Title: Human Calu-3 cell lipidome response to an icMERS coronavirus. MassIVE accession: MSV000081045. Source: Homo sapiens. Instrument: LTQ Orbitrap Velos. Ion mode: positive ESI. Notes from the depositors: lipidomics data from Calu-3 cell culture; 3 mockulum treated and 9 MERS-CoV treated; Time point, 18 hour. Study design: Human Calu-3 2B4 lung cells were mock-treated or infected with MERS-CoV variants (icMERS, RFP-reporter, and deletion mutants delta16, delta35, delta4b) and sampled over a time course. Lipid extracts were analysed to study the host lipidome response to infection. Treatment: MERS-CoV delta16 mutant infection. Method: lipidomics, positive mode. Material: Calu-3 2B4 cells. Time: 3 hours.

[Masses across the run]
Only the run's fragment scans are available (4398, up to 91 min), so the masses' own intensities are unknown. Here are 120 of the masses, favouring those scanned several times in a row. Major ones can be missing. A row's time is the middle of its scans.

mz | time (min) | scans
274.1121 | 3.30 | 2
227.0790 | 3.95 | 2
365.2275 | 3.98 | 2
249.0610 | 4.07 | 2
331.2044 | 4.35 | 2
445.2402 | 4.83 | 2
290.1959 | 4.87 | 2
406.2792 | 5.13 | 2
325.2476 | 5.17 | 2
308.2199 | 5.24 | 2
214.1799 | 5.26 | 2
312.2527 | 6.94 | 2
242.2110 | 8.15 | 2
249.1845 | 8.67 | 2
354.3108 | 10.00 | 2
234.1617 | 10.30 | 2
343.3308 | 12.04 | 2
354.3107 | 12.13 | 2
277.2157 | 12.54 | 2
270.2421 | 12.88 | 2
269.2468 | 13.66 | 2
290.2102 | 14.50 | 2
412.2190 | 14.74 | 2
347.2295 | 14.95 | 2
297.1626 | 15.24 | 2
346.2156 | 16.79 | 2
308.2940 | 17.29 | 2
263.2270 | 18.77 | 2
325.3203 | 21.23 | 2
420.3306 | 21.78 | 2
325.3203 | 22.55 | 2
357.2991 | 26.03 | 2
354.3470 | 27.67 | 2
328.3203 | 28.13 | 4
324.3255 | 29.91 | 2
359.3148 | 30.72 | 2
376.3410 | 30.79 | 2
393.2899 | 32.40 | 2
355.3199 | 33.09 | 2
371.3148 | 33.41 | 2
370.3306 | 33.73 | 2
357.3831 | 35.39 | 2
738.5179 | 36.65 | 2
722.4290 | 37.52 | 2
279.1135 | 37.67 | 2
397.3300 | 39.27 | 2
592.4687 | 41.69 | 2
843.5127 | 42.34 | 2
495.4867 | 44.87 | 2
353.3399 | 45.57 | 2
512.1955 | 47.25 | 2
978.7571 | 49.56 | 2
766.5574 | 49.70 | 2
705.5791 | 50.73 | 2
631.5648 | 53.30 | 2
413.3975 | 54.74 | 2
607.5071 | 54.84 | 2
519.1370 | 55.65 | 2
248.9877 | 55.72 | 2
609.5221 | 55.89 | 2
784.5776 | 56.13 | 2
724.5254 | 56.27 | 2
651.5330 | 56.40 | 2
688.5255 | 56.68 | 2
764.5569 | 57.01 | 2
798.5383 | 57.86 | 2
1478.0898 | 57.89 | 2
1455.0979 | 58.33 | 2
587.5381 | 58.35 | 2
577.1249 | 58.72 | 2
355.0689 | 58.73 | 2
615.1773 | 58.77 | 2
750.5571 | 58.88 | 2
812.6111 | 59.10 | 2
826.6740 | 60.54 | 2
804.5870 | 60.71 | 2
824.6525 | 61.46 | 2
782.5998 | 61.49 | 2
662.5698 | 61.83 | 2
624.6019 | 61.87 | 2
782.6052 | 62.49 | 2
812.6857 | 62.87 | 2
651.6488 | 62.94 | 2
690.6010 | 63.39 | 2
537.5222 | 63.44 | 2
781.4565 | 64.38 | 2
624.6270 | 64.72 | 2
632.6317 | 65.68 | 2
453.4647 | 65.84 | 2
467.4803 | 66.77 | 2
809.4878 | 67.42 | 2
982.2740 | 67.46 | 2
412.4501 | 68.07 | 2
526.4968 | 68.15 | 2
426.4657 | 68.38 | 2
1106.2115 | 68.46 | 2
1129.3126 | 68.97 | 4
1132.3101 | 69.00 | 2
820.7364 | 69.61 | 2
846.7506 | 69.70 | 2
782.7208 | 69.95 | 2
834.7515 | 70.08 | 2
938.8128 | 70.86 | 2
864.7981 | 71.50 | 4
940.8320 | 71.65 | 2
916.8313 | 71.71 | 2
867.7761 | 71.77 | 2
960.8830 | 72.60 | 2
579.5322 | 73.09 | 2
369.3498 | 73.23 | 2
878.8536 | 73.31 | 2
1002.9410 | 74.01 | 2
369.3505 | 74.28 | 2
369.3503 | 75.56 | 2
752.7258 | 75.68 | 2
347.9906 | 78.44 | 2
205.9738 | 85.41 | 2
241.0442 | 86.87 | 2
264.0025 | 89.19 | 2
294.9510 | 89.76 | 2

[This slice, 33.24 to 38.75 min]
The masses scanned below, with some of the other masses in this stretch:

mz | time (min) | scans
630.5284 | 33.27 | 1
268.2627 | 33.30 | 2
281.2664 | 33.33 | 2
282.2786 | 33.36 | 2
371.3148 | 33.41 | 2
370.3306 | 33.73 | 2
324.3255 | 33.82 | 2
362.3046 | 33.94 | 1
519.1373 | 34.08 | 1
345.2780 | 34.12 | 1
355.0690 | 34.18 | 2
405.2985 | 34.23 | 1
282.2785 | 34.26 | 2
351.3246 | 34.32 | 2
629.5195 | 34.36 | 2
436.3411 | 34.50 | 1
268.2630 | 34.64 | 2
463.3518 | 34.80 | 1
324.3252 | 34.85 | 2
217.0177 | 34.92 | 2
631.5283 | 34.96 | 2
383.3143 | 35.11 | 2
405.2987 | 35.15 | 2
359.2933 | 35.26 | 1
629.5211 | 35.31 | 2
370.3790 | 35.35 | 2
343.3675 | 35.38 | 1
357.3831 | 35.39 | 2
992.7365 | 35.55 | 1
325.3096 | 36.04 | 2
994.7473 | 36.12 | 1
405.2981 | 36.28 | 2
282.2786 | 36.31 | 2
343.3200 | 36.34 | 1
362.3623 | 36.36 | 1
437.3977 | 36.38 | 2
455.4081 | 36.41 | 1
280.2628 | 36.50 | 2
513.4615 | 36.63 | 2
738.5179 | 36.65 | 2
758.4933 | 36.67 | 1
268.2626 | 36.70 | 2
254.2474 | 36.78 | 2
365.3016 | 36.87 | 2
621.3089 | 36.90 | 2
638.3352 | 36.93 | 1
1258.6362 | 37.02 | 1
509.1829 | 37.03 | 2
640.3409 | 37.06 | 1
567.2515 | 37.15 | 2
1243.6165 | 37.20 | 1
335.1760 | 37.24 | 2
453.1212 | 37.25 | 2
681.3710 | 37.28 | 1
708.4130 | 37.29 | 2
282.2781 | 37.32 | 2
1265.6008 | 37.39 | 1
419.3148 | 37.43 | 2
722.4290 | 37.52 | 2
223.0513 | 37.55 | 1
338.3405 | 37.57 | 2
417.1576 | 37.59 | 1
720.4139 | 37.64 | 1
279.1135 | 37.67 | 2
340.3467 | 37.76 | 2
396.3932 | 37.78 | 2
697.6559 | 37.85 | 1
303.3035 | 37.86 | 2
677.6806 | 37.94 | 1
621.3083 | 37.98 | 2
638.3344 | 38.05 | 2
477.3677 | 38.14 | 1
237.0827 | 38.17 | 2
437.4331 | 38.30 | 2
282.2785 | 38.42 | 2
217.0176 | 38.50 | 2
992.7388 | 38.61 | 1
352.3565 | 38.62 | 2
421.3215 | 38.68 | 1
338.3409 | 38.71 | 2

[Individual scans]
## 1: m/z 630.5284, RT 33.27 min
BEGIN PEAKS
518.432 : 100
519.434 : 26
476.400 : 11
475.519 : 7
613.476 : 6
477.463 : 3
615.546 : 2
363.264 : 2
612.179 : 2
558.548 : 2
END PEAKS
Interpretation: Likely inorganic or metal-containing ion. This scan alone may not settle the call. (p = 0.78)

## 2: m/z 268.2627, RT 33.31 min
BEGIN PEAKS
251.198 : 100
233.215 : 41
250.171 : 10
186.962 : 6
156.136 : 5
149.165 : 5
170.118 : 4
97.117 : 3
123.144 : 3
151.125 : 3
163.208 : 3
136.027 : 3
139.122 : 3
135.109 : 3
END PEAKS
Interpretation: Composition C17H34NO+; not identified further. This scan alone may not settle the call. Much of the strong signal is not assigned to this ion.

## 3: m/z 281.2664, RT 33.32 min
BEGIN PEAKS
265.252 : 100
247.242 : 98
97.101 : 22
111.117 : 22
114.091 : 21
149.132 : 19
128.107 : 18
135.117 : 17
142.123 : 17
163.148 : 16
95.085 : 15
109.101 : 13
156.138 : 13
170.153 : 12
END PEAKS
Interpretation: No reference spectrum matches. No formula scored well.

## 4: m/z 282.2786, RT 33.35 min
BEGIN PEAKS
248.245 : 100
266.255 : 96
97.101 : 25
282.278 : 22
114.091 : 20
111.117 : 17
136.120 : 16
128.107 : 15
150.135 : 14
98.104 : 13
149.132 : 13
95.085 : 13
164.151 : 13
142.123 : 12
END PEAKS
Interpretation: Composition C18H36NO+; not identified further. Much of the strong signal is not assigned to this ion.

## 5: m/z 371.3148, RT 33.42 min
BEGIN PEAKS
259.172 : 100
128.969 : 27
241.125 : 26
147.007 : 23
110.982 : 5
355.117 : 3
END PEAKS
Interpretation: Composition C22H43O4+; not identified further. This scan alone may not settle the call. Much of the strong signal is not assigned to this ion.

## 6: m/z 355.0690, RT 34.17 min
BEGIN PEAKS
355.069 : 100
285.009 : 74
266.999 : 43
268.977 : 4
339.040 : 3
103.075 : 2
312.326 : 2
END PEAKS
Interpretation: Likely siloxane background ion. (p = 0.95)

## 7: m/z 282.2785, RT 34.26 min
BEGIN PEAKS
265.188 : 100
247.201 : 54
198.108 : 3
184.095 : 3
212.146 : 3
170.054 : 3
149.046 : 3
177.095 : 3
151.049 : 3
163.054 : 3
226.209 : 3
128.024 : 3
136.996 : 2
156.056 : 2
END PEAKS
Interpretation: Ion formula probably C18H36NO+. Much of the strong signal is not assigned to this ion.

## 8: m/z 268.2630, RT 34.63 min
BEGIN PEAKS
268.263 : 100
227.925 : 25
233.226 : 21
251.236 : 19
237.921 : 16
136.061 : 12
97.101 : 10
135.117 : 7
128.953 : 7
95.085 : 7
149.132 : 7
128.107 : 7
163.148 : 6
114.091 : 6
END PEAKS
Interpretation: Composition C17H34NO+; not identified further. (p = 0.97).
Peak assignments:
95.085 C7H11+
97.101 C7H13+
114.091 C6H12NO+
128.107 C7H14NO+
135.117 C10H15+
233.226 C17H29+
251.236 C17H31O+
268.263 C17H34NO+ (precursor)

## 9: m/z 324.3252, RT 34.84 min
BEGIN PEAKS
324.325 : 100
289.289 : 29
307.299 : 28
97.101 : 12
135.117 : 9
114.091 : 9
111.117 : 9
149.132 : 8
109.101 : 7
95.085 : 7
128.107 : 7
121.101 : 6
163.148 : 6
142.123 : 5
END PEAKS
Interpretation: Ion C21H42NO+, likely [M+H]+ of C21H41NO; structure open. (p = 0.94).
Peak assignments:
95.085 C7H11+
97.101 C7H13+
109.101 C8H13+
111.117 C8H15+
114.091 C6H12NO+
121.101 C9H13+
128.107 C7H14NO+
135.117 C10H15+
142.123 C8H16NO+
149.132 C11H17+
163.148 C12H19+
289.289 C21H37+
307.299 C21H39O+
324.325 C21H42NO+ (precursor)

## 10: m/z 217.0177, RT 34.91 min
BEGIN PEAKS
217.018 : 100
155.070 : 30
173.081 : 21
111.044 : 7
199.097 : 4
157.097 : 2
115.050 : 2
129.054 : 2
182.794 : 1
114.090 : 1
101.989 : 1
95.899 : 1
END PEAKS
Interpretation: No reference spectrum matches. No formula scored well.

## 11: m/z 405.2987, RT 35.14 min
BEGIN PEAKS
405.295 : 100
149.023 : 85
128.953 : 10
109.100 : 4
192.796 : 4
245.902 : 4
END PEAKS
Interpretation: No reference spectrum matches. Formula candidates: C25H41O4+ 0.25.

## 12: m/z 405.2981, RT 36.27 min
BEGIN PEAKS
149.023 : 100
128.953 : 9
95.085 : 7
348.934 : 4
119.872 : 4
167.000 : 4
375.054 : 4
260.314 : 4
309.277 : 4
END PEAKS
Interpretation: Ion formula probably C25H41O4+. (p = 0.69).
Peak assignments:
95.085 C7H11+
149.023 C8H5O3+

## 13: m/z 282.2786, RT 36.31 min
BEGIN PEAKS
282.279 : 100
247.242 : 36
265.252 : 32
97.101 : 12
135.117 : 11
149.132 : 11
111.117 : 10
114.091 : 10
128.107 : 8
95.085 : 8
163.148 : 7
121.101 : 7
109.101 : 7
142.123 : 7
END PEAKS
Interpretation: Tentatively the lipid FA 18:1 amide (C18H35NO, [M+H]+). (p = 0.61).
Peak assignments:
95.085 C7H11+
97.101 C7H13+
109.101 C8H13+
111.117 C8H15+
114.091 C6H12NO+
121.101 C9H13+
128.107 C7H14NO+
135.117 C10H15+
142.123 C8H16NO+
149.132 C11H17+
247.242 C18H31+
265.252 C18H33O+
282.279 C18H36NO+ (precursor)

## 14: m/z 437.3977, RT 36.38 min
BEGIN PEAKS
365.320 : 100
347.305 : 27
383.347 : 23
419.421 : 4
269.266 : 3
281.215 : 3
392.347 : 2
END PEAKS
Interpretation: Ion formula probably C28H53O3+. This scan alone may not settle the call. Much of the strong signal is not assigned to this ion.

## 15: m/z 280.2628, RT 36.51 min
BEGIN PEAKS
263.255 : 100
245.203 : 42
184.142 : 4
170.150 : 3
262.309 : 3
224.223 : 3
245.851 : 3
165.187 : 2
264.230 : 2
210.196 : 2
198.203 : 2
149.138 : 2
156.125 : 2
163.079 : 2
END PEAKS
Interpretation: Composition C18H34NO+; not identified further. This scan alone may not settle the call. Much of the strong signal is not assigned to this ion.

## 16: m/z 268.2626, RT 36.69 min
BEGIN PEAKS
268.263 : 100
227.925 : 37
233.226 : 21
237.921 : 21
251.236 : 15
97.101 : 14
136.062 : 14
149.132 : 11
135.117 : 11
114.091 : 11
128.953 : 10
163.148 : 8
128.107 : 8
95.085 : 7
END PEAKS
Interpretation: Composition C17H34NO+; not identified further. (p = 0.97).
Peak assignments:
95.085 C7H11+
97.101 C7H13+
114.091 C6H12NO+
128.107 C7H14NO+
135.117 C10H15+
233.226 C17H29+
251.236 C17H31O+
268.263 C17H34NO+ (precursor)

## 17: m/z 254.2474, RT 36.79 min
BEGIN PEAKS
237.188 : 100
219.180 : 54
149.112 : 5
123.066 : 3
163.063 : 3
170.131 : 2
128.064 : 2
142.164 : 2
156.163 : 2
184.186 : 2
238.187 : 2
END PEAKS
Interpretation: Composition C16H32NO+; not identified further. This scan alone may not settle the call. Much of the strong signal is not assigned to this ion.

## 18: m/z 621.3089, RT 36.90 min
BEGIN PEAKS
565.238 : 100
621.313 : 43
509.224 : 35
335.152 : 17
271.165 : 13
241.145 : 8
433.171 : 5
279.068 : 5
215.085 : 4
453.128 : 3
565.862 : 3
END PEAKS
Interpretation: Composition C33H51O7P2+; not identified further. This scan alone may not settle the call.

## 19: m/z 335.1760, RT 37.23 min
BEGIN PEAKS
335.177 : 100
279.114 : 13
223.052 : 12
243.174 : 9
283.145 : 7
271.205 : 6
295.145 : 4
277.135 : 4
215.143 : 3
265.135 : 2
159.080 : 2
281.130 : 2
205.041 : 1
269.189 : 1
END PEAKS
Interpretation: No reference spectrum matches. Formula candidates: C20H28ClO2+ 0.39. Neutral losses: C4H8 to 279.114.

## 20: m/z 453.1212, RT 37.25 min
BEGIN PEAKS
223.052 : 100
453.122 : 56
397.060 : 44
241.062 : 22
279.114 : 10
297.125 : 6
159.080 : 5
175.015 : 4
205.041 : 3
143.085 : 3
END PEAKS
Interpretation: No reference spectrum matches. Formula candidates: C21H27O7P2+ 0.35. Neutral losses: C4H8 to 397.060.

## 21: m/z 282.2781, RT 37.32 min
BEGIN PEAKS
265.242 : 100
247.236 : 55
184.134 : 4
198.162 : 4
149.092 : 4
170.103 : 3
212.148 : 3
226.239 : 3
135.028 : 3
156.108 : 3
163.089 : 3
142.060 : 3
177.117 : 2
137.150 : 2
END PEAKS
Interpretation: Ion formula probably C18H36NO+. This scan alone may not settle the call.

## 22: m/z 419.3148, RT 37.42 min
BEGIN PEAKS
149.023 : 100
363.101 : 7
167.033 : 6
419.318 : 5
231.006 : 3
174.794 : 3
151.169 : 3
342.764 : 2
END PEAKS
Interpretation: [M+H]+ of C26H42O4; a weak lead is Diisononyl phthalate, CC(C)CCCCCCOC(=O)c1ccccc1C(=O)OCCCCCCC(C)C or something close to it. (p = 0.54).
Peak assignments:
149.023 C8H5O3+
167.033 C8H7O4+
419.318 C26H43O4+ (precursor)
Possible structures for C26H42O4 [M+H]+ (probability):
Diisononyl phthalate, CC(C)CCCCCCOC(=O)c1ccccc1C(=O)OCCCCCCC(C)C 30%
Octyl decyl phthalate, CCCCCCCCCCOC(=O)c1ccccc1C(=O)OCCCCCCCC 6%
2-(2,15-dimethylhexadecan-8-yloxycarbonyl)benzoic acid, CC(C)CCCCCCC(CCCCCC(C)C)OC(=O)c1ccccc1C(=O)O 3%
2-(16-methylheptadecoxycarbonyl)benzoic acid, CC(C)CCCCCCCCCCCCCCCOC(=O)c1ccccc1C(=O)O 3%
none of these 58%

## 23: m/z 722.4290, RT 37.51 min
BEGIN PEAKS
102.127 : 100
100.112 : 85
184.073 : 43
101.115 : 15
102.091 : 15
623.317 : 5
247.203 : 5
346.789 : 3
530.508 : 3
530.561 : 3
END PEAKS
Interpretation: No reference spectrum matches. No formula scored well. By mass alone: 102.127 C6H16N+, 100.112 C6H14N+.

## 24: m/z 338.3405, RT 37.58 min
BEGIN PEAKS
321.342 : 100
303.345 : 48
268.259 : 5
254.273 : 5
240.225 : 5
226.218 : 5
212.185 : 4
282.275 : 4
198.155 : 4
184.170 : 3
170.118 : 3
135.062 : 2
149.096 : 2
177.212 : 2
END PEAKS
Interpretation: Composition C22H44NO+; not identified further. This scan alone may not settle the call.

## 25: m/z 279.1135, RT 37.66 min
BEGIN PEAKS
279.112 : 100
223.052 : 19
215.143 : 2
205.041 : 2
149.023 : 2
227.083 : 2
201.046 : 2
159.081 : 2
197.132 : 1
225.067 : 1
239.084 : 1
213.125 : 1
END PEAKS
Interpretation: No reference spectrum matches. Formula candidates: C16H20ClO2+ 0.54; C15H20O3P+ 0.23. Assuming C16H20ClO2+: peaks explained: 227.083 C12H16ClO2+, 225.067 C12H14ClO2+, 223.052 C12H12ClO2+, 215.143 C15H19O+, 205.041 C12H10ClO+, 201.046 C13H10Cl+, 197.132 C15H17+, 159.081 C11H11O+. Neutral losses: C4H8 to 223.052.

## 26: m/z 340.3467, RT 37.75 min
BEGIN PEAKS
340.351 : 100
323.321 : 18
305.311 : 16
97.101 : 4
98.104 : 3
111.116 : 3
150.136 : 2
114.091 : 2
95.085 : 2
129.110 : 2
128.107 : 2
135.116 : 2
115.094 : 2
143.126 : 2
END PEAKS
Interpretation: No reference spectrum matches. No formula scored well. Neutral losses: NH3 to 323.321, H2O + NH3 to 305.311. By mass alone: 135.116 C10H15+, 128.107 C7H14NO+, 111.116 C8H15+, 97.101 C7H13+, 95.085 C7H11+.

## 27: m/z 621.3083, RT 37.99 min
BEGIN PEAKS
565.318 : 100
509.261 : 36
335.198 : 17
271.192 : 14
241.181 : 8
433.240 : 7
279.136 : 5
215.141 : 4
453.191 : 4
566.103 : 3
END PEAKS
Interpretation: Ion C33H51O7P2+, likely [M+H]+ of C33H50O7P2; structure open. This scan alone may not settle the call. (p = 0.89).
Peak assignments:
565.318 C31H51O5P2+
Possible structures for C33H50O7P2 [M+H]+ (probability):
CC(C)(C)c1ccc(OP2OCC3(CO2)COP(=O)(Oc2ccc(C(C)(C)C)cc2C(C)(C)C)OC3)c(C(C)(C)C)c1 29%
CC(C)(C)c1ccc(OP2(=O)OCC3(CO2)COP(=O)(c2ccc(C(C)(C)C)cc2C(C)(C)C)OC3)c(C(C)(C)C)c1 (in silico) 3%
none of these 68%

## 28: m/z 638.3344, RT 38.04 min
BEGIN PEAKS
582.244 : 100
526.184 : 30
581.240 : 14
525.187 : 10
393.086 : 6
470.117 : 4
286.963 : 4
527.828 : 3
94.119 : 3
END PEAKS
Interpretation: Ion formula probably C33H54NO7P2+. This ion alone may not settle the call. Much of the strong signal is not assigned to this ion.

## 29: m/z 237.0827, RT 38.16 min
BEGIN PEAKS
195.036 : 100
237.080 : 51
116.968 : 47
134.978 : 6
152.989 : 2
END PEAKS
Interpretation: Likely inorganic or metal-containing ion. (p = 0.93)

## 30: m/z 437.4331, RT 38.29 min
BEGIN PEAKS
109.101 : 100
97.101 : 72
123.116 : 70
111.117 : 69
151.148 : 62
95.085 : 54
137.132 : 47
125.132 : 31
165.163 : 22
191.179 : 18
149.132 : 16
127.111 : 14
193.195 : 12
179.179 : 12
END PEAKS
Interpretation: Ion C29H57O2+, likely [M+H]+ of C29H56O2; structure open. (p = 0.86).
Peak assignments:
95.085 C7H11+
97.101 C7H13+
109.101 C8H13+
111.117 C8H15+
123.116 C9H15+
125.132 C9H17+
127.111 C8H15O+
137.132 C10H17+
149.132 C11H17+
151.148 C11H19+
165.163 C12H21+
179.179 C13H23+
191.179 C14H23+
193.195 C14H25+

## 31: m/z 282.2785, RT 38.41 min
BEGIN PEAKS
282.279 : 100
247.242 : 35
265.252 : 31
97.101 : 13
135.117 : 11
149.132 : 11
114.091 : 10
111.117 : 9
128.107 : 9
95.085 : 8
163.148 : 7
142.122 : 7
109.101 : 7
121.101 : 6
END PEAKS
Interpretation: Tentatively the lipid FA 18:1 amide (C18H35NO, [M+H]+). (p = 0.61).
Peak assignments:
95.085 C7H11+
97.101 C7H13+
109.101 C8H13+
111.117 C8H15+
114.091 C6H12NO+
121.101 C9H13+
128.107 C7H14NO+
135.117 C10H15+
142.122 C8H16NO+
149.132 C11H17+
247.242 C18H31+
265.252 C18H33O+
282.279 C18H36NO+ (precursor)

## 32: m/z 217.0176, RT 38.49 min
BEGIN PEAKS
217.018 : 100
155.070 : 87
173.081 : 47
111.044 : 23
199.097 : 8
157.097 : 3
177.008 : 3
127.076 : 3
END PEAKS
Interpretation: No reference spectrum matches. No formula scored well. By mass alone: 111.044 C6H7O2+.

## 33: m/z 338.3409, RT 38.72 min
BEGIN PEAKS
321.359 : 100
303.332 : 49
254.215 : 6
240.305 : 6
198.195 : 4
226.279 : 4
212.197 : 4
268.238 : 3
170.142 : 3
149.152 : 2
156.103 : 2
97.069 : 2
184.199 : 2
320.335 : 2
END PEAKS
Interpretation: Composition C22H44NO+; not identified further. This scan alone may not settle the call. Much of the strong signal is not assigned to this ion.

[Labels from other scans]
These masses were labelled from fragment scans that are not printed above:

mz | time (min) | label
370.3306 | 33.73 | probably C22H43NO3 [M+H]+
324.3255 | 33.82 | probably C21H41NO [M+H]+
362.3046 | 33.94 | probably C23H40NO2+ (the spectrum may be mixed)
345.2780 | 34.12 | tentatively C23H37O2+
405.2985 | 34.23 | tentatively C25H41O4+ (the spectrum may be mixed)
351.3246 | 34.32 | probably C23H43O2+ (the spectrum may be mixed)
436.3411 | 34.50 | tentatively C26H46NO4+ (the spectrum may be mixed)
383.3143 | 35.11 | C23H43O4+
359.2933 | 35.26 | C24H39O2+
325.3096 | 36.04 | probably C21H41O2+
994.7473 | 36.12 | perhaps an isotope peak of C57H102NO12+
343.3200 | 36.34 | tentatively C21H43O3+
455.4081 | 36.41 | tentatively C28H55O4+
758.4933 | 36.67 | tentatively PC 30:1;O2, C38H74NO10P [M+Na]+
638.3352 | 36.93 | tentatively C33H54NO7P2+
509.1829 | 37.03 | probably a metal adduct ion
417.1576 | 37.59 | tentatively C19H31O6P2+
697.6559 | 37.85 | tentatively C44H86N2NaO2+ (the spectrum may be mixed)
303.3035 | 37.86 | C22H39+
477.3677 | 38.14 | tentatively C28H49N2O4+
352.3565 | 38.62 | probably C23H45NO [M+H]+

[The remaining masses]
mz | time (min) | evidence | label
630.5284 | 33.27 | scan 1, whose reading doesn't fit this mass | unknown
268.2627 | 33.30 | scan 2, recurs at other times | probably C17H34NO+ (the spectrum may be mixed) (perhaps background, or a peak's tail)
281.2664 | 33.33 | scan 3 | unknown
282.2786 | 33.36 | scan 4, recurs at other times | probably C18H36NO+ (the spectrum may be mixed) (perhaps background, or a peak's tail)
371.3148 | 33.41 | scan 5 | probably C22H43O4+ (the spectrum may be mixed)
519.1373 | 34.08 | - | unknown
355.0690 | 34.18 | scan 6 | probably a siloxane background ion
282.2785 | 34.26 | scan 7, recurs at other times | tentatively C18H36NO+ (the spectrum may be mixed) (perhaps background, or a peak's tail)
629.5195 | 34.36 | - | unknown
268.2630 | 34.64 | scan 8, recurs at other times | C17H34NO+ (perhaps background, or a peak's tail)
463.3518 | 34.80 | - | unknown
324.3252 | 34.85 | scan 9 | probably C21H41NO [M+H]+
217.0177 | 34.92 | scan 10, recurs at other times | unknown (perhaps background, or a peak's tail)
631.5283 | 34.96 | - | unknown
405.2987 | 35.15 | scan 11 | unknown
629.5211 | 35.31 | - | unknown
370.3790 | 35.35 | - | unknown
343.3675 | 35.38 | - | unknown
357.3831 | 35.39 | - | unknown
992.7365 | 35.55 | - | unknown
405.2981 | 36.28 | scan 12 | tentatively C25H41O4+
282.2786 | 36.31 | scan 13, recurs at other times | tentatively FA 18:1 amide, C18H35NO [M+H]+, usually a lab contaminant (perhaps background, or a peak's tail)
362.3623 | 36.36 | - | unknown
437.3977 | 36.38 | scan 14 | tentatively C28H53O3+ (the spectrum may be mixed)
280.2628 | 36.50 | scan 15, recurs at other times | probably C18H34NO+ (the spectrum may be mixed) (perhaps background, or a peak's tail)
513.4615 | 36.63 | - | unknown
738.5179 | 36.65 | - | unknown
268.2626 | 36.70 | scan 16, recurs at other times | C17H34NO+ (perhaps background, or a peak's tail)
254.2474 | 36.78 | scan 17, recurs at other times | probably C16H32NO+ (the spectrum may be mixed) (perhaps background, or a peak's tail)
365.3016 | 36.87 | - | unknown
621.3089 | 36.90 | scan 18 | probably C33H51O7P2+
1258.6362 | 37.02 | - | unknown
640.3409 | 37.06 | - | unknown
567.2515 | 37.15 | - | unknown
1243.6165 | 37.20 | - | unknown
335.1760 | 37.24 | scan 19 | unknown
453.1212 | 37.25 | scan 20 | unknown
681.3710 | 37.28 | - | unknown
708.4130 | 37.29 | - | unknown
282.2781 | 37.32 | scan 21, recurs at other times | tentatively C18H36NO+ (perhaps background, or a peak's tail)
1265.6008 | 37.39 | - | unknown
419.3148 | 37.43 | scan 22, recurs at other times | tentatively Diisononyl phthalate or an isomer, C26H42O4 [M+H]+, usually a lab contaminant (perhaps background, or a peak's tail)
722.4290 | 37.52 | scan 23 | unknown
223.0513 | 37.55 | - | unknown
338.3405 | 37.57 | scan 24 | probably C22H44NO+
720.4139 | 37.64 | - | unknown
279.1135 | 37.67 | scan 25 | unknown
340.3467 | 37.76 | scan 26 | unknown
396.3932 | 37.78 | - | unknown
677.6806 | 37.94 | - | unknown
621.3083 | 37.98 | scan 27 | probably C33H50O7P2 [M+H]+
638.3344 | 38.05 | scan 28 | tentatively C33H54NO7P2+ (the spectrum may be mixed)
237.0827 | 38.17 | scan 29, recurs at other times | probably an inorganic or metal-containing ion (perhaps background, or a peak's tail)
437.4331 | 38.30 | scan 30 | probably C29H56O2 [M+H]+
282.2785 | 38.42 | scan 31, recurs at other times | tentatively FA 18:1 amide, C18H35NO [M+H]+, usually a lab contaminant (perhaps background, or a peak's tail)
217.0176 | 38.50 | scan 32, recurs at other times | unknown (perhaps background, or a peak's tail)
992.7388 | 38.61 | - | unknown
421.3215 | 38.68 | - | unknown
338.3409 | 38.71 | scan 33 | probably C22H44NO+ (the spectrum may be mixed)